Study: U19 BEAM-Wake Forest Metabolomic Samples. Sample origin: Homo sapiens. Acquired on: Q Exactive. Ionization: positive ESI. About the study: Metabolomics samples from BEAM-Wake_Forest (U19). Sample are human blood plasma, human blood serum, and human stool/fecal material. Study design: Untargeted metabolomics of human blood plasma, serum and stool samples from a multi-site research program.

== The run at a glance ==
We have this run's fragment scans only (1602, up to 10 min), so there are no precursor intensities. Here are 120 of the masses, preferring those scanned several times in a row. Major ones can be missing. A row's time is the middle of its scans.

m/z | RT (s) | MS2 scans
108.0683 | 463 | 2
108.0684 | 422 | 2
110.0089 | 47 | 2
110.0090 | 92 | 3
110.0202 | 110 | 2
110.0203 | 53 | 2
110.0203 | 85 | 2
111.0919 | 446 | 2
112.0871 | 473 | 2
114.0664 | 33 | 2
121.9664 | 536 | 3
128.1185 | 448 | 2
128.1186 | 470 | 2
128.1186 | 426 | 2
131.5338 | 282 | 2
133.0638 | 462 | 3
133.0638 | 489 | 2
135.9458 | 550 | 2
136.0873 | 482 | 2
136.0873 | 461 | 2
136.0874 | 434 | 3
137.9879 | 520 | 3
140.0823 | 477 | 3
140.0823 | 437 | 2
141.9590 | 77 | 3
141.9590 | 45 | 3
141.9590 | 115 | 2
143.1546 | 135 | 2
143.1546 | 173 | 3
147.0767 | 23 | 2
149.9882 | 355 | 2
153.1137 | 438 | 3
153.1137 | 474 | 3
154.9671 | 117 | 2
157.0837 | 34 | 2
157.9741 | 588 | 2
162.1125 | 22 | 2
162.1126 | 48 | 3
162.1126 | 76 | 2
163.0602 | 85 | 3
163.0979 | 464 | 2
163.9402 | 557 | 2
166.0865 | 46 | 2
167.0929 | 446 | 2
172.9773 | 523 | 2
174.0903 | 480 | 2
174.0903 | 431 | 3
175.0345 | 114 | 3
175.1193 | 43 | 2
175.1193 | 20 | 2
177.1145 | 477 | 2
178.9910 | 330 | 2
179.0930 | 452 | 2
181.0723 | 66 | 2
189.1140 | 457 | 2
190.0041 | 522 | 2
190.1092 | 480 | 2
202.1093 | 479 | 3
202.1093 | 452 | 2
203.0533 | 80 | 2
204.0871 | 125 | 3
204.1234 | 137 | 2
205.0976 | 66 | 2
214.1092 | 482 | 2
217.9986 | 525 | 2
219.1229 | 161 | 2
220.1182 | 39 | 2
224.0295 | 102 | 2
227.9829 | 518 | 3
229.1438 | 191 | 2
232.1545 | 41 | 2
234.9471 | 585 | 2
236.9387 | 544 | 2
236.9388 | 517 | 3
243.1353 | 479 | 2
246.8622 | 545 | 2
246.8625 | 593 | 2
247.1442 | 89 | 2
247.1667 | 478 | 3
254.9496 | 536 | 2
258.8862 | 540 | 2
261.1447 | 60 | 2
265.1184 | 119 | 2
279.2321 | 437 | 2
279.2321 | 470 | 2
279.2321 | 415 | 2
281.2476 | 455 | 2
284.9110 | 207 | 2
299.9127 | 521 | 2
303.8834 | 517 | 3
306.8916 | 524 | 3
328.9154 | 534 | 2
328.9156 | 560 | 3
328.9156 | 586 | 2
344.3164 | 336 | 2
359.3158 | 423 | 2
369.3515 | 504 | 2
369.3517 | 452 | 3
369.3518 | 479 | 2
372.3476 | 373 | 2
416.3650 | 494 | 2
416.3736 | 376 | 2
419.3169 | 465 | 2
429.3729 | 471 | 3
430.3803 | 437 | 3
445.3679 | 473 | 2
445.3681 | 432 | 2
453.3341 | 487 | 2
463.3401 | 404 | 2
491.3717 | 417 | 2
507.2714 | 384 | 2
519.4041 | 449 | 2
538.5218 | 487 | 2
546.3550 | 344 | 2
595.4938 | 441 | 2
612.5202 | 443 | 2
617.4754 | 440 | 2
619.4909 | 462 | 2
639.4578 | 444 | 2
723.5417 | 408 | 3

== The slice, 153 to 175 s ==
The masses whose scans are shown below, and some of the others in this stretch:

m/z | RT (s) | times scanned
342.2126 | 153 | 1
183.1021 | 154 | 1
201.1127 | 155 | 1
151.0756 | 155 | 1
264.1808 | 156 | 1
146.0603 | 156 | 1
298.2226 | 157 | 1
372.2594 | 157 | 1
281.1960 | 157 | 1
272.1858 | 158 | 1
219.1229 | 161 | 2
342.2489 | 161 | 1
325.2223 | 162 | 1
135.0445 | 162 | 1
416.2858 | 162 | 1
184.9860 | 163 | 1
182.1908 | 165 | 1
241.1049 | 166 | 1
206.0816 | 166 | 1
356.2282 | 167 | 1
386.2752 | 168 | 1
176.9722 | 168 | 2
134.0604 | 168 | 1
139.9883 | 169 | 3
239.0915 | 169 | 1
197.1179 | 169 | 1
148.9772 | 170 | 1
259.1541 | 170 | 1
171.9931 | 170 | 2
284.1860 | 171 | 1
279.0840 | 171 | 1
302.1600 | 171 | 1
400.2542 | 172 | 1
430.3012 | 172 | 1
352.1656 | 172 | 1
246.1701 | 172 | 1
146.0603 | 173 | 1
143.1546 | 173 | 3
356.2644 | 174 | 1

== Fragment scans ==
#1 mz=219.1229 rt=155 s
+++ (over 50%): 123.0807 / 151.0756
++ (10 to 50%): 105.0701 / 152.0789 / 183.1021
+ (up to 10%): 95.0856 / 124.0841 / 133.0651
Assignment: C10H19O5+; most likely C10H18O5 as [M+H]+. No structure assigned. (p = 0.99).
Assigned peaks: m/z 183.1021 C10H15O3+ (loss of 2 H2O) | m/z 151.0756 C9H11O2+ | m/z 133.0651 C9H9O+ | m/z 123.0807 C8H11O+ | m/z 105.0701 C8H9+ | m/z 95.0856 C7H11+ (loss of C3H8O5)

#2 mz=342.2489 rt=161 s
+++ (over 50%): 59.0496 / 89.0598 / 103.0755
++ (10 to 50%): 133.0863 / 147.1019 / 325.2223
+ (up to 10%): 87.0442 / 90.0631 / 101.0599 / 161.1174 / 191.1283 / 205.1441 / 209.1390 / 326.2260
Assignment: C15H36NO7+; most likely C15H32O7 as [M+NH4]+. No structure assigned. (p = 0.99). Likely class: Organooxygen compounds.
Candidates for C15H32O7 [M+NH4]+, with the chance of each: CCOCCOCCOCCOCCOCCOCCOC: 11% | COCCOCCCOCCOCCOCCOCCOC (in silico): 8% | OCCCOCCCOCCCOCCOCCOCCO (in silico): 3% | something else: 78%
Assigned peaks: m/z 325.2223 C15H33O7+ (loss of NH3) | m/z 209.1390 C9H21O5+ (loss of C6H15NO2) | m/z 161.1174 C8H17O3+ | m/z 147.1019 C7H15O3+ | m/z 133.0863 C6H13O3+ | m/z 103.0755 C5H11O2+ | m/z 101.0599 C5H9O2+ | m/z 89.0598 C4H9O2+ | m/z 87.0442 C4H7O2+ | m/z 59.0496 C3H7O+

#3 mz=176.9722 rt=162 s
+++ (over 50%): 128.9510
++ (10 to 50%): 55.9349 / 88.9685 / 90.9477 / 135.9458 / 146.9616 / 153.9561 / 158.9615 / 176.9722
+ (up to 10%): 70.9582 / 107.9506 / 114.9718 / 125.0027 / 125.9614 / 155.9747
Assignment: Reads as inorganic or metal-containing ion. (p = 0.80)

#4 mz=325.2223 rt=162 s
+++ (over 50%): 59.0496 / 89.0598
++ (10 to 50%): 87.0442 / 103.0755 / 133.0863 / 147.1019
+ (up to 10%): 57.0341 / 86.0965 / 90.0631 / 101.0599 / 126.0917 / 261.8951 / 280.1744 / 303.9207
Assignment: Appears at about the same time as scan 2, and together they fit one molecule, C15H32O7, as [M+NH4]+ there and [M+H]+ here. That would make the ion C15H33O7+.
Candidates for C15H32O7 [M+H]+, with the chance of each: OCCCOCCCOCCCOCCOCCOCCO (in silico): 6% | CCOCCOCCOCCOCCOCCOCCOC: 5% | COCCOCCCOCCOCCOCCOCCOC (in silico): 3% | something else: 86%
Assigned peaks: m/z 147.1019 C7H15O3+ (loss of C8H18O4) | m/z 133.0863 C6H13O3+ (loss of C9H20O4) | m/z 103.0755 C5H11O2+ | m/z 101.0599 C5H9O2+ | m/z 89.0598 C4H9O2+ | m/z 87.0442 C4H7O2+ | m/z 59.0496 C3H7O+ | m/z 57.0341 C3H5O+

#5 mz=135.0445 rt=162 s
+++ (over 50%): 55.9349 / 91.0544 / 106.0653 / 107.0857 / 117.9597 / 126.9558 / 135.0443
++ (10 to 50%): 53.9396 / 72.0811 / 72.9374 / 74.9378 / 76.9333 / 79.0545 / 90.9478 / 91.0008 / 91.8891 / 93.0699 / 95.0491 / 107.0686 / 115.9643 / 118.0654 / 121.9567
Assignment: Ion formula probably C8H7O2+. Possibly formed in the source. Much of the strong signal is not assigned to this ion.

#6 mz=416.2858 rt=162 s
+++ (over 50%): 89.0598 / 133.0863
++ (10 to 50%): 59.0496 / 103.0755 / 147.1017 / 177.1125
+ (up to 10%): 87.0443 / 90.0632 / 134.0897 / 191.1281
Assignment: C18H42NO9+; most likely C18H38O9 as [M+NH4]+. No structure assigned. (p = 0.99). Likely class: Organooxygen compounds.
Candidates for C18H38O9 [M+NH4]+, with the chance of each: CC(O)COC(C)COCCOCCOCCOCCOCCOCCO (in silico): 13% | COCCOCCOCCOCCOCCOCCOCCOCCCO: 5% | COCCOCCOCCOCCOCCOCCOCCOCCOC: 5% | CC(CO)OCC(C)OCCOCCOCCOCCOCCOCCO (in silico): 3% | something else: 74%
Assigned peaks: m/z 191.1281 C9H19O4+ | m/z 177.1125 C8H17O4+ | m/z 147.1017 C7H15O3+ | m/z 133.0863 C6H13O3+ | m/z 103.0755 C5H11O2+ | m/z 89.0598 C4H9O2+ | m/z 87.0443 C4H7O2+ | m/z 59.0496 C3H7O+

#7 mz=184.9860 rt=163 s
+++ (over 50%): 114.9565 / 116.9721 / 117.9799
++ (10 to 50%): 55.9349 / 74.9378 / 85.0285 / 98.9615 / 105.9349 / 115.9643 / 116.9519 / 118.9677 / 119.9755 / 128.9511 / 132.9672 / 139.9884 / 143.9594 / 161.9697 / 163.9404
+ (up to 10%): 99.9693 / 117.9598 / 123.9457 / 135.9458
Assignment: Reads as inorganic or metal-containing ion. (p = 0.80)

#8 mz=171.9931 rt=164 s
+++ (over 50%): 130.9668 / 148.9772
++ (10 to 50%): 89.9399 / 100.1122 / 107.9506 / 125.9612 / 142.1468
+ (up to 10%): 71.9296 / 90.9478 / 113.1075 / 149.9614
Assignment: Reads as inorganic or metal-containing ion. (p = 0.80)

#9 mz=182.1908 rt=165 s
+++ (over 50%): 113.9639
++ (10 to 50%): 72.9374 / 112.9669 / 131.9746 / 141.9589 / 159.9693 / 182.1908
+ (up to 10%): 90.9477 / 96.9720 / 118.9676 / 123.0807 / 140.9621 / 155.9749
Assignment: Reads as inorganic or metal-containing ion. (p = 0.80)

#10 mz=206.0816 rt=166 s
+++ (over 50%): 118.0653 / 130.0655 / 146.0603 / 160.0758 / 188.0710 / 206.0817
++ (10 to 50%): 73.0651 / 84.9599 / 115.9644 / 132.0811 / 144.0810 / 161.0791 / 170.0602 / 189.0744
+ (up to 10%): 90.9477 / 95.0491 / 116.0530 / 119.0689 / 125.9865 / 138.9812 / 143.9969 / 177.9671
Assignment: C11H11NO3, seen as [M+H]+. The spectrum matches Indolelactic acid, O=C(O)C(O)Cc1c[nH]c2ccccc12 (MSI level 2).
Assigned peaks: m/z 206.0817 precursor | m/z 188.0710 C11H10NO2+ (loss of H2O) | m/z 170.0602 C11H8NO+ (loss of 2 H2O) | m/z 160.0758 C10H10NO+ (loss of CH2O2) | m/z 146.0603 C9H8NO+ (loss of C2H4O2) | m/z 144.0810 C10H10N+ (loss of CH2O3) | m/z 132.0811 C9H10N+ (loss of C2H2O3) | m/z 130.0655 C9H8N+ indolylmethyl (quinolinium) | m/z 118.0653 C8H8N+ (loss of C3H4O3)

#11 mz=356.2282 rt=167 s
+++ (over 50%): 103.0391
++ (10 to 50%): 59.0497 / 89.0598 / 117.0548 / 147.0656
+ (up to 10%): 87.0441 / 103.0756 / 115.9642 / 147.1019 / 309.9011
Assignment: Tentatively CCOC(=O)COCCOCCOCCOCCOCCOC or a related isomer (C15H30O8, [M+NH4]+). (p = 0.51).
Candidates for C15H30O8 [M+NH4]+, with the chance of each: CCOCCOCCOCCOCCOCCOCC(=O)OC: 6% | CCOC(=O)COCCOCCOCCOCCOCCOC: 6% | something else: 88%
Assigned peaks: m/z 147.1019 C7H15O3+ | m/z 147.0656 C6H11O4+ | m/z 117.0548 C5H9O3+ | m/z 103.0756 C5H11O2+ | m/z 103.0391 C4H7O3+ | m/z 89.0598 C4H9O2+ | m/z 87.0441 C4H7O2+ | m/z 59.0497 C3H7O+

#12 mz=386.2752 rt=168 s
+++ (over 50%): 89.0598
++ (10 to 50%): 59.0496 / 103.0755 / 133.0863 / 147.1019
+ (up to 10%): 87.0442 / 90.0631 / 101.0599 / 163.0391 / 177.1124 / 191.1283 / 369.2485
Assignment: C17H40NO8+; most likely C17H36O8 as [M+NH4]+. No structure assigned. (p = 0.99). Likely class: Organooxygen compounds.
Assigned peaks: m/z 369.2485 C17H37O8+ (loss of NH3) | m/z 191.1283 C9H19O4+ | m/z 177.1124 C8H17O4+ | m/z 147.1019 C7H15O3+ | m/z 133.0863 C6H13O3+ | m/z 103.0755 C5H11O2+ | m/z 101.0599 C5H9O2+ | m/z 89.0598 C4H9O2+ | m/z 87.0442 C4H7O2+ | m/z 59.0496 C3H7O+

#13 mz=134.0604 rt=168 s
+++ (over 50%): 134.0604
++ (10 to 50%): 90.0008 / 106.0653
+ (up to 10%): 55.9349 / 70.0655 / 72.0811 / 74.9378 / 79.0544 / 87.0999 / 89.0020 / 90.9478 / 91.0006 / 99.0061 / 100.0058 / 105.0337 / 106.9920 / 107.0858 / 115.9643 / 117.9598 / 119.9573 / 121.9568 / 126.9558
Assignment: C8H8NO+; most likely C8H7NO as [M+H]+. No structure assigned.

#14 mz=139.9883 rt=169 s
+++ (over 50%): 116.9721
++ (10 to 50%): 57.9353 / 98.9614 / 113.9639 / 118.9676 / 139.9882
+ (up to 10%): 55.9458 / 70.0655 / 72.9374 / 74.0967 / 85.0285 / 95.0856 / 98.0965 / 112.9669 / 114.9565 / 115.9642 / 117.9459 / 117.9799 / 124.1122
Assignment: Reads as inorganic or metal-containing ion. (p = 0.80)

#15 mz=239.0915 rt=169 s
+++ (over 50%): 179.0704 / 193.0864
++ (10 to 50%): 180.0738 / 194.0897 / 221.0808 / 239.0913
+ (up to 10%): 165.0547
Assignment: C12H15O5+; most likely C12H14O5 as [M+H]+. No structure assigned. (p = 0.80).
Candidates for C12H14O5 [M+H]+, with the chance of each: 3-carboxy-4-methyl-5-propylene-2-furanpropanoic acid, CC=Cc1oc(CCC(=O)O)c(C(=O)O)c1C: 40% | 3,4-dimethyl-5-carboxyethyl-2-furanacrylic acid, Cc1c(C=CC(=O)O)oc(CCC(=O)O)c1C: 5% | something else: 55%
Assigned peaks: m/z 239.0913 precursor | m/z 221.0808 C12H13O4+ (loss of H2O) | m/z 193.0864 C11H13O3+ (loss of CH2O2) | m/z 179.0704 C10H11O3+ (loss of C2H4O2) | m/z 165.0547 C9H9O3+ (loss of C3H6O2)

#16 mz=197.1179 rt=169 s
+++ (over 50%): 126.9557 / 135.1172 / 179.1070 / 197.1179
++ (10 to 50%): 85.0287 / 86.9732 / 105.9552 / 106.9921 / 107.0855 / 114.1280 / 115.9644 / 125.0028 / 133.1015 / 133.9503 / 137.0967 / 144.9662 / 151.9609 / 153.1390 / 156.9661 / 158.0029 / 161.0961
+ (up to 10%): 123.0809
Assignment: Ion formula probably C11H17O3+. Much of the strong signal is not assigned to this ion.

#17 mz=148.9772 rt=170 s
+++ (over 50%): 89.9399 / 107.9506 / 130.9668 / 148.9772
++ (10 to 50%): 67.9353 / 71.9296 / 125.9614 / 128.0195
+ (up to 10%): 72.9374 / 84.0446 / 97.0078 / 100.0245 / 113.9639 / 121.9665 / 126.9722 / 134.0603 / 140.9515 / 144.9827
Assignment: Reads as inorganic or metal-containing ion. (p = 0.80)

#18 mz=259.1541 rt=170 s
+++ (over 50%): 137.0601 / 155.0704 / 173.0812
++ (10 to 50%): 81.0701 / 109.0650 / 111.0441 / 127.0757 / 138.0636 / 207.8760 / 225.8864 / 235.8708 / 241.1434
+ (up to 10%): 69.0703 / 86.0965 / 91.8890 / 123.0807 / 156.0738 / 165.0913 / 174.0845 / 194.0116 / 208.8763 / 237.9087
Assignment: The ion is C13H23O5+. (p = 0.99).
Assigned peaks: m/z 241.1434 C13H21O4+ (loss of H2O) | m/z 173.0812 C8H13O4+ (loss of C5H10O) | m/z 165.0913 C10H13O2+ | m/z 155.0704 C8H11O3+ (loss of C5H12O2) | m/z 137.0601 C8H9O2+ | m/z 127.0757 C7H11O2+ (loss of C6H12O3) | m/z 123.0807 C8H11O+ (loss of C5H12O4) | m/z 111.0441 C6H7O2+ (loss of C7H16O3) | m/z 109.0650 C7H9O+ (loss of C6H14O4) | m/z 81.0701 C6H9+ (loss of C7H14O5) | m/z 69.0703 C5H9+ (loss of C8H14O5)

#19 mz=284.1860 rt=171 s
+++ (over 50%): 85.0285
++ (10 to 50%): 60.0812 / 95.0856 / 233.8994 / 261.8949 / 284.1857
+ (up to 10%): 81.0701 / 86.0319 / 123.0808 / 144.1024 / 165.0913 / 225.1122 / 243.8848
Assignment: Lipid: CAR 8:2 (C15H25NO4, [M+H]+).
Assigned peaks: m/z 284.1857 precursor | m/z 225.1122 C12H17O4+ (loss of C3H9N) | m/z 165.0913 C10H13O2+ (loss of C5H13NO2) | m/z 144.1024 C7H14NO2+ (loss of C8H12O2) | m/z 123.0808 C8H11O+ (loss of C7H15NO3) | m/z 95.0856 C7H11+ (loss of C8H15NO4) | m/z 85.0285 C4H5O2+ (loss of C11H21NO2) | m/z 81.0701 C6H9+ | m/z 60.0812 C3H10N+

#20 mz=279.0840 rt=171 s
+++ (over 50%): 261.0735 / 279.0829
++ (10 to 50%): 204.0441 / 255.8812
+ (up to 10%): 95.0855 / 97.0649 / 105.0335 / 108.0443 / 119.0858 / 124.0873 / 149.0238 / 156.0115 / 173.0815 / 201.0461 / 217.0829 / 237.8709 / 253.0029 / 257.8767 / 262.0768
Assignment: Ion formula probably C12H16NaO6+. (p = 0.59).
Assigned peaks: m/z 279.0829 precursor | m/z 261.0735 C12H14NaO5+ (loss of H2O) | m/z 217.0829 C11H14NaO3+ (loss of CH2O3) | m/z 173.0815 C8H13O4+ (loss of C4H3NaO2) | m/z 149.0238 C8H5O3+ | m/z 119.0858 C9H11+ (loss of C3H5NaO6) | m/z 105.0335 C7H5O+ (loss of C5H11NaO5) | m/z 97.0649 C6H9O+ (loss of C6H7NaO5) | m/z 95.0855 C7H11+ (loss of C5H5NaO6)

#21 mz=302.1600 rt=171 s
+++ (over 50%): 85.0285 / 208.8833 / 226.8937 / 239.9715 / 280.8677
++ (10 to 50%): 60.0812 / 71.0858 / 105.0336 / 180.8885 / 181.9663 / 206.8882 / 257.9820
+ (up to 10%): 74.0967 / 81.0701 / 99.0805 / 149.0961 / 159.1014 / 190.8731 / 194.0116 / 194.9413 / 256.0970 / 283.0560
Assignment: acylcarnitine; CAR 7:2;O2; C14H23NO6; [M+H]+.
Assigned peaks: m/z 159.1014 C8H15O3+ (loss of C6H9NO3) | m/z 149.0961 C10H13O+ (loss of C4H11NO5) | m/z 105.0336 C7H5O+ | m/z 99.0805 C6H11O+ | m/z 85.0285 C4H5O2+ | m/z 81.0701 C6H9+ | m/z 74.0967 C4H12N+ | m/z 71.0858 C5H11+ | m/z 60.0812 C3H10N+

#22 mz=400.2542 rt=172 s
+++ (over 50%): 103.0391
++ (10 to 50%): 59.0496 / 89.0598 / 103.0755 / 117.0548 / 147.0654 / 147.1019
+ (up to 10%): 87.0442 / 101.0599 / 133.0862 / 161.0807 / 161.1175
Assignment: C17H38NO9+; most likely C17H34O9 as [M+NH4]+. No structure assigned. (p = 0.98).
Candidates for C17H34O9 [M+NH4]+, with the chance of each: CCOCCOCCOCCOCCOCCOCCOCC(=O)OC: 14% | CCOC(=O)COCCOCCOCCOCCOCCOCCOC: 12% | something else: 74%
Assigned peaks: m/z 161.1175 C8H17O3+ | m/z 161.0807 C7H13O4+ | m/z 147.1019 C7H15O3+ | m/z 147.0654 C6H11O4+ | m/z 133.0862 C6H13O3+ | m/z 117.0548 C5H9O3+ | m/z 103.0755 C5H11O2+ | m/z 103.0391 C4H7O3+ | m/z 101.0599 C5H9O2+ | m/z 89.0598 C4H9O2+ | m/z 87.0442 C4H7O2+ | m/z 59.0496 C3H7O+

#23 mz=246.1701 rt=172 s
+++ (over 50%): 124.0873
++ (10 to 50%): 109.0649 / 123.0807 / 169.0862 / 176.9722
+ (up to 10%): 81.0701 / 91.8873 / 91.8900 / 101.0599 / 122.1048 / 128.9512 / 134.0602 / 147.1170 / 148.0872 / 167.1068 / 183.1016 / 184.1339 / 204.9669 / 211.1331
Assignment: C12H24NO4+; most likely C12H20O4 as [M+NH4]+. No structure assigned.

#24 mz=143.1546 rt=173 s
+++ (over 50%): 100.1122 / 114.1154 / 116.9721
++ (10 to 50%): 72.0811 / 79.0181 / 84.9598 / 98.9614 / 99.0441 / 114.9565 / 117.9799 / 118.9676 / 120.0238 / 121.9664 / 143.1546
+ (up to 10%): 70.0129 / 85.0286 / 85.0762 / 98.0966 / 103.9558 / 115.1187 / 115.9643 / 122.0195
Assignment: C8H19N2+; most likely C8H18N2 as [M+H]+. No structure assigned. Much of the strong signal is not assigned to this ion.

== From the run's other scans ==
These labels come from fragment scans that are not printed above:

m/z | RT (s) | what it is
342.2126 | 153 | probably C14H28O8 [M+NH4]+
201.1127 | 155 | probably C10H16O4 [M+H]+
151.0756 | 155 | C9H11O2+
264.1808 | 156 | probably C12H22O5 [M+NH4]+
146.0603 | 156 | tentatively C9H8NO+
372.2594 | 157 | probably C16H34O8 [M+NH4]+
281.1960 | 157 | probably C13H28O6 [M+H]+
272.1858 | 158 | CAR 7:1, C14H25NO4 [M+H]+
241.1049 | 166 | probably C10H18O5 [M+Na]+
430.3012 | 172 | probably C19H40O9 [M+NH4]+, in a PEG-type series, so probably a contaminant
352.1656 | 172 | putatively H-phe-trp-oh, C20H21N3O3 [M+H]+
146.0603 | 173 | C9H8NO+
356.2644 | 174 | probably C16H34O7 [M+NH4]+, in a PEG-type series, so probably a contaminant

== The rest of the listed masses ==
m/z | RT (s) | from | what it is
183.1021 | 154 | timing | probably [M+H-H2O]+ of the molecule that gives 201.1127 (C10H16O4)
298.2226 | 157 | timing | probably [M+NH4]+ of the molecule that gives 281.1960 (C13H28O6)
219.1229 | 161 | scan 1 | probably C10H18O5 [M+H]+
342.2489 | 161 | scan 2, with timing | probably [M+NH4]+ of the molecule that gives 325.2223 (C15H32O7)
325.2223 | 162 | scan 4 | probably C15H32O7 [M+H]+
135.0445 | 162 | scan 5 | tentatively C8H7O2+ (the spectrum may be mixed)
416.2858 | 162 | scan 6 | probably C18H38O9 [M+NH4]+
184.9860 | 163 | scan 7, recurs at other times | probably an inorganic or metal-containing ion (perhaps background, or a peak's tail)
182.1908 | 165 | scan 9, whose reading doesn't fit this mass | unknown
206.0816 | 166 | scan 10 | putatively Indolelactic acid, C11H11NO3 [M+H]+
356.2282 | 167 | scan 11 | tentatively CCOC(=O)COCCOCCOCCOCCOCCOC or an isomer, C15H30O8 [M+NH4]+, usually a lab contaminant
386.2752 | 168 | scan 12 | probably C17H36O8 [M+NH4]+, in a PEG-type series, so probably a contaminant
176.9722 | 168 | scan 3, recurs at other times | probably an inorganic or metal-containing ion (perhaps background, or a peak's tail)
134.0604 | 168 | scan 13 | probably C8H7NO [M+H]+
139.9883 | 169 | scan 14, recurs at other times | probably an inorganic or metal-containing ion (perhaps background, or a peak's tail)
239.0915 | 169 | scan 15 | probably C12H14O5 [M+H]+
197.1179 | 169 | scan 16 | tentatively C11H17O3+ (the spectrum may be mixed)
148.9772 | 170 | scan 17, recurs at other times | probably an inorganic or metal-containing ion (perhaps background, or a peak's tail)
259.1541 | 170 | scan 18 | C13H23O5+
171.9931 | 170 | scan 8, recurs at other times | probably an inorganic or metal-containing ion (perhaps background, or a peak's tail)
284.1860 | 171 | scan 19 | CAR 8:2, C15H25NO4 [M+H]+
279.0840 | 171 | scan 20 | tentatively C12H16NaO6+
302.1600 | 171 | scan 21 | CAR 7:2;O2, C14H23NO6 [M+H]+
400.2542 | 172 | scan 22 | probably C17H34O9 [M+NH4]+
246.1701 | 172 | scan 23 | probably C12H20O4 [M+NH4]+
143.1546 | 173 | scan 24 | probably C8H18N2 [M+H]+ (the spectrum may be mixed)

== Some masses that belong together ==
- At 155 s, 2 masses probably come from one molecule, C10H16O4: 201.1127 [M+H]+ and 183.1021 [M+H-H2O]+.
- At 157 s, 2 masses probably come from one molecule, C13H28O6: 281.1960 [M+H]+ and 298.2226 [M+NH4]+.
- At 162 s, 2 masses probably come from one molecule, C15H32O7: 325.2223 [M+H]+ and 342.2489 [M+NH4]+.